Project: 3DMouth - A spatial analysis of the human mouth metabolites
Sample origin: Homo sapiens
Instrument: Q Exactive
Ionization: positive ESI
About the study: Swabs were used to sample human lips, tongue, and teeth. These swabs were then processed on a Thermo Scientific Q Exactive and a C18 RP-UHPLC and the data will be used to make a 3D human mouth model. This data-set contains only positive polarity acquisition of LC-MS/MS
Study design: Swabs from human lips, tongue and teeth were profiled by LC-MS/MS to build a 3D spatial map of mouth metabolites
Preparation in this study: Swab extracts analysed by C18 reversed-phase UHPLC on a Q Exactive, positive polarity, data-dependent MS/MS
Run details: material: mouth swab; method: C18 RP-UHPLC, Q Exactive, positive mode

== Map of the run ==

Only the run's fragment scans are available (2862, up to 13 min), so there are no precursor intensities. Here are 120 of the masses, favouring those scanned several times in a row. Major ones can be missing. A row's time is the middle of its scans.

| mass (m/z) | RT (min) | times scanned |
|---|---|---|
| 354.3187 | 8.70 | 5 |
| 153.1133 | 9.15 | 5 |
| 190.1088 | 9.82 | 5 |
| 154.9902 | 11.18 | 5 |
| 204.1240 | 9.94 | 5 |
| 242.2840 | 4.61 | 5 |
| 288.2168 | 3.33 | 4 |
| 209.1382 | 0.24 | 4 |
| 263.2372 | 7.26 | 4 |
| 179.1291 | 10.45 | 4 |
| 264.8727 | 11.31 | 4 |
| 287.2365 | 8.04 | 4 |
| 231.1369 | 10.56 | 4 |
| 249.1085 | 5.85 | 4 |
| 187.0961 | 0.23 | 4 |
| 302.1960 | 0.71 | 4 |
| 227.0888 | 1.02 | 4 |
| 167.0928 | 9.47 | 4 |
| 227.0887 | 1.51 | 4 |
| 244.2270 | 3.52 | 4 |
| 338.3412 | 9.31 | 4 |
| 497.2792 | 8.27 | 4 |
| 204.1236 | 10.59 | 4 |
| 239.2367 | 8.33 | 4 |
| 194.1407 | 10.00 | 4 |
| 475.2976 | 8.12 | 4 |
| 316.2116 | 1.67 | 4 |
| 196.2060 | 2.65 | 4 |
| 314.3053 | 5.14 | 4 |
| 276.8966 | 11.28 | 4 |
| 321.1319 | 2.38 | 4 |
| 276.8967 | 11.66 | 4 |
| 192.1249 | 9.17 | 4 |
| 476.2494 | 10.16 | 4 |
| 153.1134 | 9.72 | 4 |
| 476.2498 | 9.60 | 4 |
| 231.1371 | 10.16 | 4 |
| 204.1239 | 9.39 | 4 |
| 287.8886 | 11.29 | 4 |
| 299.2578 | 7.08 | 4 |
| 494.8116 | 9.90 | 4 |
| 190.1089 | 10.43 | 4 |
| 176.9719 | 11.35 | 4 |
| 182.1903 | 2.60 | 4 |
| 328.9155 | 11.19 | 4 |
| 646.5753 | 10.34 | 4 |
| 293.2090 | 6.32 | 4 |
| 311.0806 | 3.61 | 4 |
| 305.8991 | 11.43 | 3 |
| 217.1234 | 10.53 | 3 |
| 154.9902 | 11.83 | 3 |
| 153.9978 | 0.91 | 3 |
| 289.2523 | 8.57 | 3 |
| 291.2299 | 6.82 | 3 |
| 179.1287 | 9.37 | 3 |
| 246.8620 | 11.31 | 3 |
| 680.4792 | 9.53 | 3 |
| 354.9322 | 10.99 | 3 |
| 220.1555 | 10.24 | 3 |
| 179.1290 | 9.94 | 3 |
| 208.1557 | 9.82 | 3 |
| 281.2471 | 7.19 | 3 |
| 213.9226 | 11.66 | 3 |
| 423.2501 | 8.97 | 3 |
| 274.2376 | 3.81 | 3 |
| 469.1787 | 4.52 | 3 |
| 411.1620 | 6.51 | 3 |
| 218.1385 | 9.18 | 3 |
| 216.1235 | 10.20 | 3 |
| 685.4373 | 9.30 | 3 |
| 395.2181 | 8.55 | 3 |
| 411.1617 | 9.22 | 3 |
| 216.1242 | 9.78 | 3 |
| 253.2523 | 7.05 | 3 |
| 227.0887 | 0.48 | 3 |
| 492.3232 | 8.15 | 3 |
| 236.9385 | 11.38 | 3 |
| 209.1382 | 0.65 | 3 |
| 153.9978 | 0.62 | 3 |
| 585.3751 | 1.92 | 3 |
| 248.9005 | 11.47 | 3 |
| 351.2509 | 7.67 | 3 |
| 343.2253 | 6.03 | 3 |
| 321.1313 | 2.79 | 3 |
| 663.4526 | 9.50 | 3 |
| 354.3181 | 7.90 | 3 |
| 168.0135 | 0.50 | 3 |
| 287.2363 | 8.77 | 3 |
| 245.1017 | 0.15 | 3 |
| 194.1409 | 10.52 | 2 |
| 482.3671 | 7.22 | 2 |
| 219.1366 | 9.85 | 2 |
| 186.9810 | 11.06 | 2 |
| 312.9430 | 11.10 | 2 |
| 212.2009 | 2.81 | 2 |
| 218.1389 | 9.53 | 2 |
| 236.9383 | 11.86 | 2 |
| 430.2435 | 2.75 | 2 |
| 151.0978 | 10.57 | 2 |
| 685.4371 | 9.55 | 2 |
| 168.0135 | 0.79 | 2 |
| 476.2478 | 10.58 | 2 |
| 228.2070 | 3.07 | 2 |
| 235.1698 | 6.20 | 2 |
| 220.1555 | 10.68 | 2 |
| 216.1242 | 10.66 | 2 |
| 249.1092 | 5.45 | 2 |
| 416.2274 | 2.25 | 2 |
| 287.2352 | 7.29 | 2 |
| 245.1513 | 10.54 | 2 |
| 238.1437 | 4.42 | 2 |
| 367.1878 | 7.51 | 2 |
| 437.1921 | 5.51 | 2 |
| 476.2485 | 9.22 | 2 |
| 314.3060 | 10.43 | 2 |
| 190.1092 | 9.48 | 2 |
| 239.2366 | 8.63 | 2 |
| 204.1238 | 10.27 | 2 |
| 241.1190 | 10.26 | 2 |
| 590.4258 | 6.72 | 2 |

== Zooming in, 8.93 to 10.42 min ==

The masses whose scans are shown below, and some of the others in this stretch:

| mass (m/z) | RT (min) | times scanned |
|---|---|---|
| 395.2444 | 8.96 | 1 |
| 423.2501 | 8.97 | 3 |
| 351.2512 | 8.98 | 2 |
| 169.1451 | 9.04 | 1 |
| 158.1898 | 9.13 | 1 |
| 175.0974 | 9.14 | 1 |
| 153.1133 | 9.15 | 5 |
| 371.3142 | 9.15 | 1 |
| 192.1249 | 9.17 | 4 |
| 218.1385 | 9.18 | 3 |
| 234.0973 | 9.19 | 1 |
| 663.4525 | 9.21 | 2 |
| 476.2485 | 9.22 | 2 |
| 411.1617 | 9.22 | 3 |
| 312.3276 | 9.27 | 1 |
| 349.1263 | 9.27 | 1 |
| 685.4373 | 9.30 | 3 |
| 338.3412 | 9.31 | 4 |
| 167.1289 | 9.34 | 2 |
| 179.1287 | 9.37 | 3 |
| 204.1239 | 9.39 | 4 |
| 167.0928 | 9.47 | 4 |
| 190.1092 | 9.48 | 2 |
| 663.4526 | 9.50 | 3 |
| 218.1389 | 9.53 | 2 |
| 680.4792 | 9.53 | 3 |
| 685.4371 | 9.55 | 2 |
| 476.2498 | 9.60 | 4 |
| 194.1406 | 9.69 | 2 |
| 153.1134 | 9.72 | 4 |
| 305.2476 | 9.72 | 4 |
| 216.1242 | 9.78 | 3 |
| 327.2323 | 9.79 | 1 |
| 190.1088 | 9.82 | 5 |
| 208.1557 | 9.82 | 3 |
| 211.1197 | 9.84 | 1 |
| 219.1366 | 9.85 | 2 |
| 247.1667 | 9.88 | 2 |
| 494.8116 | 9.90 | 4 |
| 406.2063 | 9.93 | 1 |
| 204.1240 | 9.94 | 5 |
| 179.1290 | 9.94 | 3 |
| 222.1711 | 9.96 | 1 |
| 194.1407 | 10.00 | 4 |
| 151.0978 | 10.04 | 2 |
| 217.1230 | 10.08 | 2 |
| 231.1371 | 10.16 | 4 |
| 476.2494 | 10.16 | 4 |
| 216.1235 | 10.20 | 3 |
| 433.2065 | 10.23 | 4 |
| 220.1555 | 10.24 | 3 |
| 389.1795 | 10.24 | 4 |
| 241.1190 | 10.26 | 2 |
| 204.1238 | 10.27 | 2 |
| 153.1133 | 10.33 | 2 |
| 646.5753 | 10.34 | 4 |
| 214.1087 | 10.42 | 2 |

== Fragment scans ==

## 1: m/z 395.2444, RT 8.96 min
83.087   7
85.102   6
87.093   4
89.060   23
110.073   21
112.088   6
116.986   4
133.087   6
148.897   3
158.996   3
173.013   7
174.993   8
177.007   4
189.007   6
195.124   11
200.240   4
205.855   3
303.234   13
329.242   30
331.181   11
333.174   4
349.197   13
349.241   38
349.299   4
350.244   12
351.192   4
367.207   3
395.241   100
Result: Mass differences fit CH2O2 to 349.241. Small ions: 133.087 C6H13O3+, 89.060 C4H9O2+, 87.093 C4H11N2+, 85.102 C6H13+, 83.087 C6H11+. Often a marker: 133.087 (polyethylene glycol unit), 89.060 (polyethylene glycol unit); isomers are possible.

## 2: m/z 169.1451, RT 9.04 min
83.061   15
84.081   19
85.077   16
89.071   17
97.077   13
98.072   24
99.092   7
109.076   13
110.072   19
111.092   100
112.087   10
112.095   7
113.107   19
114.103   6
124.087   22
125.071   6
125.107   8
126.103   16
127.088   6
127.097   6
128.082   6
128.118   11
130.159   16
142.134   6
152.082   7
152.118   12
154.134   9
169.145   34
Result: Composition C8H17N4+; not identified further.
Peak formulas, by exact mass: 169.145 precursor; 152.118 C8H14N3+ (loss of NH3); 142.134 C7H16N3+ (loss of HCN); 128.118 C6H14N3+ (loss of C2H3N); 126.103 C6H12N3+ (loss of C2H5N); 125.107 C7H13N2+ (loss of CH4N2); 124.087 C6H10N3+ (loss of C2H7N); 114.103 C5H12N3+ (loss of C3H5N); 113.107 C6H13N2+ (loss of C2H4N2); 112.087 C5H10N3+ (loss of C3H7N); 111.092 C6H11N2+ (loss of C2H6N2); 110.072 C5H8N3+ (loss of C3H9N); 109.076 C6H9N2+ (loss of C2H8N2); 99.092 C5H11N2+ (loss of C3H6N2); 98.072 C4H8N3+ (loss of C4H9N); 97.077 C5H9N2+ (loss of C3H8N2); 85.077 C4H9N2+ (loss of C4H8N2); 84.081 C5H10N+ (loss of C3H7N3); 83.061 C4H7N2+ (loss of C4H10N2)

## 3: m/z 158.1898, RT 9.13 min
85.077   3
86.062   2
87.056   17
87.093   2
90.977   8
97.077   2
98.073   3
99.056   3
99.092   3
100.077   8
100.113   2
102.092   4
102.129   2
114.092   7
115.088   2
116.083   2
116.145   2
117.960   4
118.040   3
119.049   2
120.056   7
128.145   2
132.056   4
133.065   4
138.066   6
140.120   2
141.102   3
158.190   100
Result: Small ions: 102.129 C6H16N+, 100.113 C6H14N+.

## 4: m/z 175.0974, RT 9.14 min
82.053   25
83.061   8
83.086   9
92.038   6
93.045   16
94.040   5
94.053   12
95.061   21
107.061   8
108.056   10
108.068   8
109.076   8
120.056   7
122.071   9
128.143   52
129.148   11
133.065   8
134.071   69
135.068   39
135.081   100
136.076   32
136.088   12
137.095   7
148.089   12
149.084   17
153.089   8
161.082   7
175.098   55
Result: Tentative composition C9H11N4+. This scan alone may not settle the call.
Peak formulas, by exact mass: 175.098 precursor; 161.082 C8H9N4+ (loss of CH2); 149.084 C7H9N4+ (loss of C2H2); 148.089 C8H10N3+ (loss of HCN); 136.088 C7H10N3+ (loss of C2HN); 136.076 C6H8N4+•; 135.081 C7H9N3+•; 135.068 C6H7N4+ (loss of C3H4); 134.071 C7H8N3+ (loss of C2H3N); 122.071 C6H8N3+ (loss of C3H3N); 120.056 C6H6N3+ (loss of C3H5N); 109.076 C6H9N2+ (loss of C3H2N2); 108.056 C5H6N3+ (loss of C4H5N); 107.061 C6H7N2+ (loss of C3H4N2); 95.061 C5H7N2+ (loss of C4H4N2); 94.053 C5H6N2+•; 94.040 C4H4N3+ (loss of C5H7N); 93.045 C5H5N2+ (loss of C4H6N2); 83.061 C4H7N2+ (loss of C5H4N2)

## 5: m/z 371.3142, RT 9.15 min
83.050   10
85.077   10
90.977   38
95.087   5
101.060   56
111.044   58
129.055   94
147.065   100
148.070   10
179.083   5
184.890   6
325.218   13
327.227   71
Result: [M+H]+ of C22H42O4; best candidate, uncertain: Di(2-ethylhexyl) adipate, CCCCC(CC)COC(=O)CCCCC(=O)OCC(CC)CCCC. Class: Fatty Acyls.
Peak formulas, by exact mass: 147.065 C6H11O4+; 129.055 C6H9O3+; 111.044 C6H7O2+; 101.060 C5H9O2+; 95.087 C7H11+; 83.050 C5H7O+
Candidates for C22H42O4 [M+H]+, with the chance of each: Di(2-ethylhexyl) adipate, CCCCC(CC)COC(=O)CCCCC(=O)OCC(CC)CCCC 68%; bis(2,2,4-trimethylpentyl) hexanedioate, CC(C)CC(C)(C)COC(=O)CCCCC(=O)OCC(C)(C)CC(C)C 5%; Dioctyl adipate, CCCCCCCCOC(=O)CCCCC(=O)OCCCCCCCC 4%; other 23%

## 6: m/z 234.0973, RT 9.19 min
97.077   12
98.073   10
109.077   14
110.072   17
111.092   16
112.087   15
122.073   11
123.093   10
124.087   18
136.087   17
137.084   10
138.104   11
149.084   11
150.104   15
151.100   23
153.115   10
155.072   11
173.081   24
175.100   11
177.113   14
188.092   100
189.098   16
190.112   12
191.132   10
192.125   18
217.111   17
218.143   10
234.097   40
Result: Mass differences fit CH2O2 to 188.092. Small ions: 136.087 C7H10N3+, 111.092 C6H11N2+, 109.077 C6H9N2+, 97.077 C5H9N2+. Tentative formulas, best first: C9H16NO6+ 0.36.

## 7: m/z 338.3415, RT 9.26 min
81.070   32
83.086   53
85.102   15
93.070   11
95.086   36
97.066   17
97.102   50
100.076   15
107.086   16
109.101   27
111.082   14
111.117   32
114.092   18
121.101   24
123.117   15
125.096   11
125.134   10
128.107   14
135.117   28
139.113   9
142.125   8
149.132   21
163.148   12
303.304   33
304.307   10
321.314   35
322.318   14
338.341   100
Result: C22H44NO+; most likely C22H43NO as [M+H]+. No structure assigned. Class: Fatty Acyls.
Peak formulas, by exact mass: 338.341 precursor; 321.314 C22H41O+ (loss of NH3); 303.304 C22H39+ (loss of H2O + NH3); 163.148 C12H19+; 149.132 C11H17+; 139.113 C9H15O+; 135.117 C10H15+; 128.107 C7H14NO+; 125.134 C9H17+; 125.096 C8H13O+; 123.117 C9H15+; 121.101 C9H13+; 114.092 C6H12NO+; 111.117 C8H15+; 111.082 C7H11O+; 109.101 C8H13+; 107.086 C8H11+; 100.076 C5H10NO+; 97.102 C7H13+; 97.066 C6H9O+; 95.086 C7H11+; 93.070 C7H9+; 85.102 C6H13+; 83.086 C6H11+; 81.070 C6H9+

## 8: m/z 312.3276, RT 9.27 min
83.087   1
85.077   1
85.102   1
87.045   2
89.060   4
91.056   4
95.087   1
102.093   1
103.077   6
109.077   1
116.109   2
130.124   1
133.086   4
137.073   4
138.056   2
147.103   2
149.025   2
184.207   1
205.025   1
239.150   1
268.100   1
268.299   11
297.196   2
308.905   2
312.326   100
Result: C20H42NO+; most likely C20H41NO as [M+H]+. No structure assigned.

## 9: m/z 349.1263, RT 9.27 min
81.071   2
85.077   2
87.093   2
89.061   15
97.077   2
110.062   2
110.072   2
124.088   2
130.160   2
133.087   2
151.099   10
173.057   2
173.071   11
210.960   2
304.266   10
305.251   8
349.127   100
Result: Small ions: 130.160 C8H20N+, 97.077 C5H9N2+, 89.061 C4H9O2+, 87.093 C4H11N2+, 85.077 C4H9N2+, 81.071 C6H9+. Often a marker: 89.061 (polyethylene glycol unit); isomers are possible.

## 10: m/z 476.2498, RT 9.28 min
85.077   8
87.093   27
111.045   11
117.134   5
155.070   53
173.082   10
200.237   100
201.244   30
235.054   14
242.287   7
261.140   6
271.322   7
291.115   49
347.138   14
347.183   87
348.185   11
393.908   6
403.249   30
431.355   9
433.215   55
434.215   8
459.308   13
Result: Small ions: 111.045 C6H7O2+, 87.093 C4H11N2+, 85.077 C4H9N2+.

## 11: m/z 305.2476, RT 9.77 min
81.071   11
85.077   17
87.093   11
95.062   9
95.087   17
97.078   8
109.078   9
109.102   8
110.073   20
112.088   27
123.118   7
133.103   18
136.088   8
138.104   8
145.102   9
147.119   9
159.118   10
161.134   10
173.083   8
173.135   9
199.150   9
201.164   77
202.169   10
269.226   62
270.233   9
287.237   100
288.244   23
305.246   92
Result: C20H33O2+; most likely C20H32O2 as [M+H]+. No structure assigned.
Peak formulas, by exact mass: 305.246 precursor; 288.244 C20H32O+•; 287.237 C20H31O+ (loss of H2O); 269.226 C20H29+ (loss of 2 H2O); 201.164 C15H21+; 173.135 C13H17+; 161.134 C12H17+; 159.118 C12H15+; 147.119 C11H15+; 145.102 C11H13+; 133.103 C10H13+; 123.118 C9H15+; 109.102 C8H13+; 95.087 C7H11+; 81.071 C6H9+
Candidates for C20H32O2 [M+H]+, with the chance of each: mestanolone, CC12CCC(=O)CC1CCC1C2CCC2(C)C1CCC2(C)O 46%; Drostanolone, CC1CC2(C)C(CCC3C4CCC(O)C4(C)CCC32)CC1=O 11%; other 43%

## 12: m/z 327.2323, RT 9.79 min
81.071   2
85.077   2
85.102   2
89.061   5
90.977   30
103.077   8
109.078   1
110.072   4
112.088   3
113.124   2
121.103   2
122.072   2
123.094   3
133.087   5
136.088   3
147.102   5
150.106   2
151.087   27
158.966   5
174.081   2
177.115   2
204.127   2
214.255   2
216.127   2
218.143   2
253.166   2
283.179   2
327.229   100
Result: Composition C20H32NaO2+; not identified further. Another ion of the same compound would help confirm this.

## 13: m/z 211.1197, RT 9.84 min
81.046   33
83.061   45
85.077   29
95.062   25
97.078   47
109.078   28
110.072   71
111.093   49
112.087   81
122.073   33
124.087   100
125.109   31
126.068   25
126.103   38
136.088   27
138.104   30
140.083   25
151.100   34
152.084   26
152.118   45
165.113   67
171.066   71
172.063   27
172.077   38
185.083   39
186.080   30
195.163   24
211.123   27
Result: Tentative composition C9H15N4O2+. Another ion of the same compound would help confirm this.
Peak formulas, by exact mass: 165.113 C8H13N4+ (loss of CH2O2); 152.118 C8H14N3+ (loss of CHNO2); 140.083 C6H10N3O+ (loss of C3H5NO); 138.104 C7H12N3+ (loss of C2H3NO2); 136.088 C7H10N3+ (loss of C2H5NO2); 126.103 C6H12N3+ (loss of C3H3NO2); 125.109 C7H13N2+ (loss of C2H2N2O2); 124.087 C6H10N3+ (loss of C3H5NO2); 122.073 C6H8N3+ (loss of C3H7NO2); 112.087 C5H10N3+ (loss of C4H5NO2); 111.093 C6H11N2+; 110.072 C5H8N3+; 109.078 C6H9N2+; 97.078 C5H9N2+; 95.062 C5H7N2+; 85.077 C4H9N2+; 83.061 C4H7N2+; 81.046 C4H5N2+

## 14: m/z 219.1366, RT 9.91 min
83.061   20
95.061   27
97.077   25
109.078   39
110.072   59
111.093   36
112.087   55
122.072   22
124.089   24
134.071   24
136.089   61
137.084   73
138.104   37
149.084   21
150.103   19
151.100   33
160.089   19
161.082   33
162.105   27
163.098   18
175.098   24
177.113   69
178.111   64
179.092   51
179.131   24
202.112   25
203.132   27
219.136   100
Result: Composition C10H15N6+; not identified further.
Peak formulas, by exact mass: 219.136 precursor; 175.098 C9H11N4+ (loss of CH4N2); 163.098 C8H11N4+ (loss of C2H4N2); 162.105 C9H12N3+ (loss of CH3N3); 161.082 C8H9N4+ (loss of C2H6N2); 151.100 C7H11N4+ (loss of C3H4N2); 150.103 C8H12N3+ (loss of C2H3N3); 138.104 C7H12N3+ (loss of C3H3N3); 137.084 C6H9N4+ (loss of C4H6N2); 136.089 C7H10N3+ (loss of C3H5N3); 134.071 C7H8N3+ (loss of C3H7N3); 124.089 C6H10N3+ (loss of C4H5N3); 122.072 C6H8N3+ (loss of C4H7N3); 112.087 C5H10N3+; 111.093 C6H11N2+; 110.072 C5H8N3+; 109.078 C6H9N2+; 97.077 C5H9N2+; 95.061 C5H7N2+; 83.061 C4H7N2+

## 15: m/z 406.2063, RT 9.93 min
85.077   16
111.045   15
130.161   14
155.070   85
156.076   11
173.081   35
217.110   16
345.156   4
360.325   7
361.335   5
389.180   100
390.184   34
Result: [M+NH4]+ of C18H28O9; a weak lead is 1,4,7,14,17-pentaoxacyclotricosane-8,13,18,23-tetrone, O=C1CCCCC(=O)OCCOC(=O)CCCCC(=O)OCCOCCO1 or something close to it. Class: Carboxylic acids and derivatives.
Peak formulas, by exact mass: 389.180 C18H29O9+ (loss of NH3); 345.156 C16H25O8+ (loss of C2H7NO); 217.110 C13H15NO2+•; 173.081 C8H13O4+; 155.070 C8H11O3+; 111.045 C6H7O2+
Candidates for C18H28O9 [M+NH4]+, with the chance of each: 1,4,7,14,17-pentaoxacyclotricosane-8,13,18,23-tetrone, O=C1CCCCC(=O)OCCOC(=O)CCCCC(=O)OCCOCCO1 37%; other 63%

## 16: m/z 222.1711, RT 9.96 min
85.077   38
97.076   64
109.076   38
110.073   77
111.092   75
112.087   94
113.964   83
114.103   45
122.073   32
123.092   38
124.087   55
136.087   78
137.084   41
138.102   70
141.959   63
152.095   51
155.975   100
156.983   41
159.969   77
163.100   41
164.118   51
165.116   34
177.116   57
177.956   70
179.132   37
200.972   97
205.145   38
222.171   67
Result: Tentative composition C11H20N5+. This spectrum alone may not be enough to confirm it.
Peak formulas, by exact mass: 222.171 precursor; 205.145 C11H17N4+ (loss of NH3); 164.118 C9H14N3+ (loss of C2H6N2); 152.095 C6H10N5+ (loss of C5H10); 138.102 C7H12N3+ (loss of C4H8N2); 137.084 C6H9N4+ (loss of C5H11N); 136.087 C7H10N3+ (loss of C4H10N2); 124.087 C6H10N3+ (loss of C5H10N2); 123.092 C7H11N2+ (loss of C4H9N3); 122.073 C6H8N3+; 114.103 C5H12N3+; 112.087 C5H10N3+; 111.092 C6H11N2+; 110.073 C5H8N3+; 109.076 C6H9N2+; 97.076 C5H9N2+; 85.077 C4H9N2+

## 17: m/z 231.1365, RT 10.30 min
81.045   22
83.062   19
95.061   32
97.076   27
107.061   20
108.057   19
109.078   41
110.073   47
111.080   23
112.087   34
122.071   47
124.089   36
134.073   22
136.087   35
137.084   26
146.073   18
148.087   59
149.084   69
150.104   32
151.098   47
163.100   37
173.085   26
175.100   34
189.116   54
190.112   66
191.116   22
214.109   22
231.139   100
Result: Small ions: 122.071 C6H8N3+, 109.078 C6H9N2+, 97.076 C5H9N2+, 95.061 C5H7N2+, 83.062 C4H7N2+, 81.045 C4H5N2+.

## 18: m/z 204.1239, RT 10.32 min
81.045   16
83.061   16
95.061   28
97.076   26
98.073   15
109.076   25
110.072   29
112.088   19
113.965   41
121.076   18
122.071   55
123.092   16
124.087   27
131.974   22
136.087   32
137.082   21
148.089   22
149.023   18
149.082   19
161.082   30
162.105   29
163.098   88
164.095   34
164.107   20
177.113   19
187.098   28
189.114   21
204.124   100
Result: Tentative composition C10H14N5+.
Peak formulas, by exact mass: 204.124 precursor; 187.098 C10H11N4+ (loss of NH3); 164.107 C8H12N4+•; 164.095 C7H10N5+ (loss of C3H4); 163.098 C8H11N4+ (loss of C2H3N); 161.082 C8H9N4+ (loss of C2H5N); 149.082 C7H9N4+ (loss of C3H5N); 148.089 C8H10N3+ (loss of C2H4N2); 137.082 C6H9N4+ (loss of C4H5N); 136.087 C7H10N3+ (loss of C3H4N2); 124.087 C6H10N3+ (loss of C4H4N2); 123.092 C7H11N2+ (loss of C3H3N3); 122.071 C6H8N3+ (loss of C4H6N2); 121.076 C7H9N2+ (loss of C3H5N3); 112.088 C5H10N3+ (loss of C5H4N2); 110.072 C5H8N3+ (loss of C5H6N2); 109.076 C6H9N2+ (loss of C4H5N3); 98.073 C4H8N3+; 97.076 C5H9N2+; 95.061 C5H7N2+; 83.061 C4H7N2+; 81.045 C4H5N2+

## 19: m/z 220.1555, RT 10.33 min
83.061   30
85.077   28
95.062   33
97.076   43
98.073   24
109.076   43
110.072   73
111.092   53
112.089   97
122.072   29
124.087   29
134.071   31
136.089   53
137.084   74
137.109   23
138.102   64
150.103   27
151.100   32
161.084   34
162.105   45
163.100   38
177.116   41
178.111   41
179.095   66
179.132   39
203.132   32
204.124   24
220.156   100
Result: Tentative composition C11H18N5+.
Peak formulas, by exact mass: 220.156 precursor; 204.124 C10H14N5+ (loss of CH4); 151.100 C7H11N4+ (loss of C4H7N); 150.103 C8H12N3+ (loss of C3H6N2); 138.102 C7H12N3+ (loss of C4H6N2); 137.109 C8H13N2+ (loss of C3H5N3); 137.084 C6H9N4+ (loss of C5H9N); 136.089 C7H10N3+ (loss of C4H8N2); 134.071 C7H8N3+ (loss of C4H10N2); 124.087 C6H10N3+ (loss of C5H8N2); 122.072 C6H8N3+ (loss of C5H10N2); 112.089 C5H10N3+; 111.092 C6H11N2+; 110.072 C5H8N3+; 109.076 C6H9N2+; 98.073 C4H8N3+; 97.076 C5H9N2+; 95.062 C5H7N2+; 85.077 C4H9N2+; 83.061 C4H7N2+

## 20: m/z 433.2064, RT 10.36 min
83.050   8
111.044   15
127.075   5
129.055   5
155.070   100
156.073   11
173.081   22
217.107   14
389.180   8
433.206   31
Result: [M+H]+ of C20H32O10; best candidate, uncertain: 1,4,7,14,17,20-hexaoxacyclohexacosane-8,13,21,26-tetrone, O=C1CCCCC(=O)OCCOCCOC(=O)CCCCC(=O)OCCOCCO1. Class: Carboxylic acids and derivatives.
Peak formulas, by exact mass: 433.206 precursor; 389.180 C18H29O9+ (loss of C2H4O); 217.107 C10H17O5+; 173.081 C8H13O4+; 155.070 C8H11O3+; 129.055 C6H9O3+; 127.075 C7H11O2+; 111.044 C6H7O2+; 83.050 C5H7O+
Candidates for C20H32O10 [M+H]+, with the chance of each: 1,4,7,14,17,20-hexaoxacyclohexacosane-8,13,21,26-tetrone, O=C1CCCCC(=O)OCCOCCOC(=O)CCCCC(=O)OCCOCCO1 67%; other 33%

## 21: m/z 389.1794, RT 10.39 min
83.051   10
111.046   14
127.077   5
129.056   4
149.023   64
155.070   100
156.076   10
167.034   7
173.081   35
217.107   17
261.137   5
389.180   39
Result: [M+H]+ of C18H28O9; best candidate, uncertain: 1,4,7,14,17-pentaoxacyclotricosane-8,13,18,23-tetrone, O=C1CCCCC(=O)OCCOC(=O)CCCCC(=O)OCCOCCO1.
Peak formulas, by exact mass: 389.180 precursor; 217.107 C10H17O5+; 173.081 C8H13O4+; 167.034 C8H7O4+; 155.070 C8H11O3+; 149.023 C8H5O3+; 129.056 C6H9O3+; 127.077 C7H11O2+; 111.046 C6H7O2+; 83.051 C5H7O+
Candidates for C18H28O9 [M+H]+, with the chance of each: 1,4,7,14,17-pentaoxacyclotricosane-8,13,18,23-tetrone, O=C1CCCCC(=O)OCCOC(=O)CCCCC(=O)OCCOCCO1 65%; other 35%

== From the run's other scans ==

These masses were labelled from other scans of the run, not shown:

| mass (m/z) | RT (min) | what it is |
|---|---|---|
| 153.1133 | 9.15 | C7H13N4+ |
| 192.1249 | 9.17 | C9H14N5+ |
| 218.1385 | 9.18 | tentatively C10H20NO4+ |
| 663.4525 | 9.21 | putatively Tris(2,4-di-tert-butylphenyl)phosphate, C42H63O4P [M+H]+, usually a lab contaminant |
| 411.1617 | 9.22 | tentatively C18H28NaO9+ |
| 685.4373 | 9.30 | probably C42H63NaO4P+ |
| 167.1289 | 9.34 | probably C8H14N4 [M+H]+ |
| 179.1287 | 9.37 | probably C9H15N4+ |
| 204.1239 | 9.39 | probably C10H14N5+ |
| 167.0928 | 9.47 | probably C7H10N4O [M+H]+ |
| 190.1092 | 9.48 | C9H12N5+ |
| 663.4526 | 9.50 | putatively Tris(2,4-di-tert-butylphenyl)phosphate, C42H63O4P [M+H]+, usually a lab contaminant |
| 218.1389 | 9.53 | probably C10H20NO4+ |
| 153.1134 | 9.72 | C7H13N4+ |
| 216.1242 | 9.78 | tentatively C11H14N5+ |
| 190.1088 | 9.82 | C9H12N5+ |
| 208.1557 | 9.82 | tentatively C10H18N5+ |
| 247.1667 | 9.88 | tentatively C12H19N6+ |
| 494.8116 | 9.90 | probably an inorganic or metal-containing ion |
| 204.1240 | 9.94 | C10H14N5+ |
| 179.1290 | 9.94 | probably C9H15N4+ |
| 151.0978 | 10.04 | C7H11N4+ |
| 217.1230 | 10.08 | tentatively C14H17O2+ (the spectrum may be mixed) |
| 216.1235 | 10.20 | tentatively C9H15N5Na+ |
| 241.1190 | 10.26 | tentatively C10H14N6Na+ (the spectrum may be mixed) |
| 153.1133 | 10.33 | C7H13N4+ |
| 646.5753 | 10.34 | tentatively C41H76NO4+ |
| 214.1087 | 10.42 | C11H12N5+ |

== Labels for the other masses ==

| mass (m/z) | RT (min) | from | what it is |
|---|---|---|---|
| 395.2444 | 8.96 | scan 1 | unknown |
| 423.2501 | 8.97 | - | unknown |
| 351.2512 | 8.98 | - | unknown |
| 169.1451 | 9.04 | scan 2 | C8H17N4+ |
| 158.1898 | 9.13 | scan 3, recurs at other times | unknown (perhaps background, or a peak's tail) |
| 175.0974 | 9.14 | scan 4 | tentatively C9H11N4+ |
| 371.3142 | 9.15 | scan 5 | tentatively Di(2-ethylhexyl) adipate, C22H42O4 [M+H]+, usually a lab contaminant |
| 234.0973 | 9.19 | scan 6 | unknown |
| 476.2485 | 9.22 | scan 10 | unknown |
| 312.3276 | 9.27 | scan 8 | probably C20H41NO [M+H]+ |
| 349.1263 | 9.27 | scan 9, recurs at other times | unknown (perhaps background, or a peak's tail) |
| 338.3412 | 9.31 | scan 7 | probably C22H43NO [M+H]+ |
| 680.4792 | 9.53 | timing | probably [M+NH4]+ of the molecule that gives 663.4526 (putatively Tris(2,4-di-tert-butylphenyl)phosphate), usually a lab contaminant |
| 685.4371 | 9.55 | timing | probably [M+Na]+ of the molecule that gives 663.4526 (putatively Tris(2,4-di-tert-butylphenyl)phosphate), usually a lab contaminant |
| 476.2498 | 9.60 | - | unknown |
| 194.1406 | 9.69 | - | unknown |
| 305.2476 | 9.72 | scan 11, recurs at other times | probably C20H32O2 [M+H]+ (perhaps background, or a peak's tail) |
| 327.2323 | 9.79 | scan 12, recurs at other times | probably C20H32NaO2+ (perhaps background, or a peak's tail) |
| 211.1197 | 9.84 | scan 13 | tentatively C9H15N4O2+ |
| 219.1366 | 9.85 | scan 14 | C10H15N6+ |
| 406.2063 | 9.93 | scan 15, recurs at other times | tentatively 1,4,7,14,17-pentaoxacyclotricosane-8,13,18,23-tetrone or an isomer, C18H28O9 [M+NH4]+, usually a lab contaminant (perhaps background, or a peak's tail) |
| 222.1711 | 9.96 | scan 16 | tentatively C11H20N5+ |
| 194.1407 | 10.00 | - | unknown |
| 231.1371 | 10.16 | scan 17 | unknown |
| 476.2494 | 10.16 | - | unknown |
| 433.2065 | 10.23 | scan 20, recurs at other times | tentatively 1,4,7,14,17,20-hexaoxacyclohexacosane-8,13,21,26-tetrone, C20H32O10 [M+H]+, usually a lab contaminant (perhaps background, or a peak's tail) |
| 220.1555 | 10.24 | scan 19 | tentatively C11H18N5+ |
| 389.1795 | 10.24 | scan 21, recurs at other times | tentatively 1,4,7,14,17-pentaoxacyclotricosane-8,13,18,23-tetrone, C18H28O9 [M+H]+, usually a lab contaminant (perhaps background, or a peak's tail) |
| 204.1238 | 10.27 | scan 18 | tentatively C10H14N5+ |

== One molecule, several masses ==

- At 9.50 min, 3 masses probably come from one molecule, putatively Tris(2,4-di-tert-butylphenyl)phosphate (C42H63O4P), usually a lab contaminant: 663.4526 [M+H]+, 685.4371 [M+Na]+ and 680.4792 [M+NH4]+.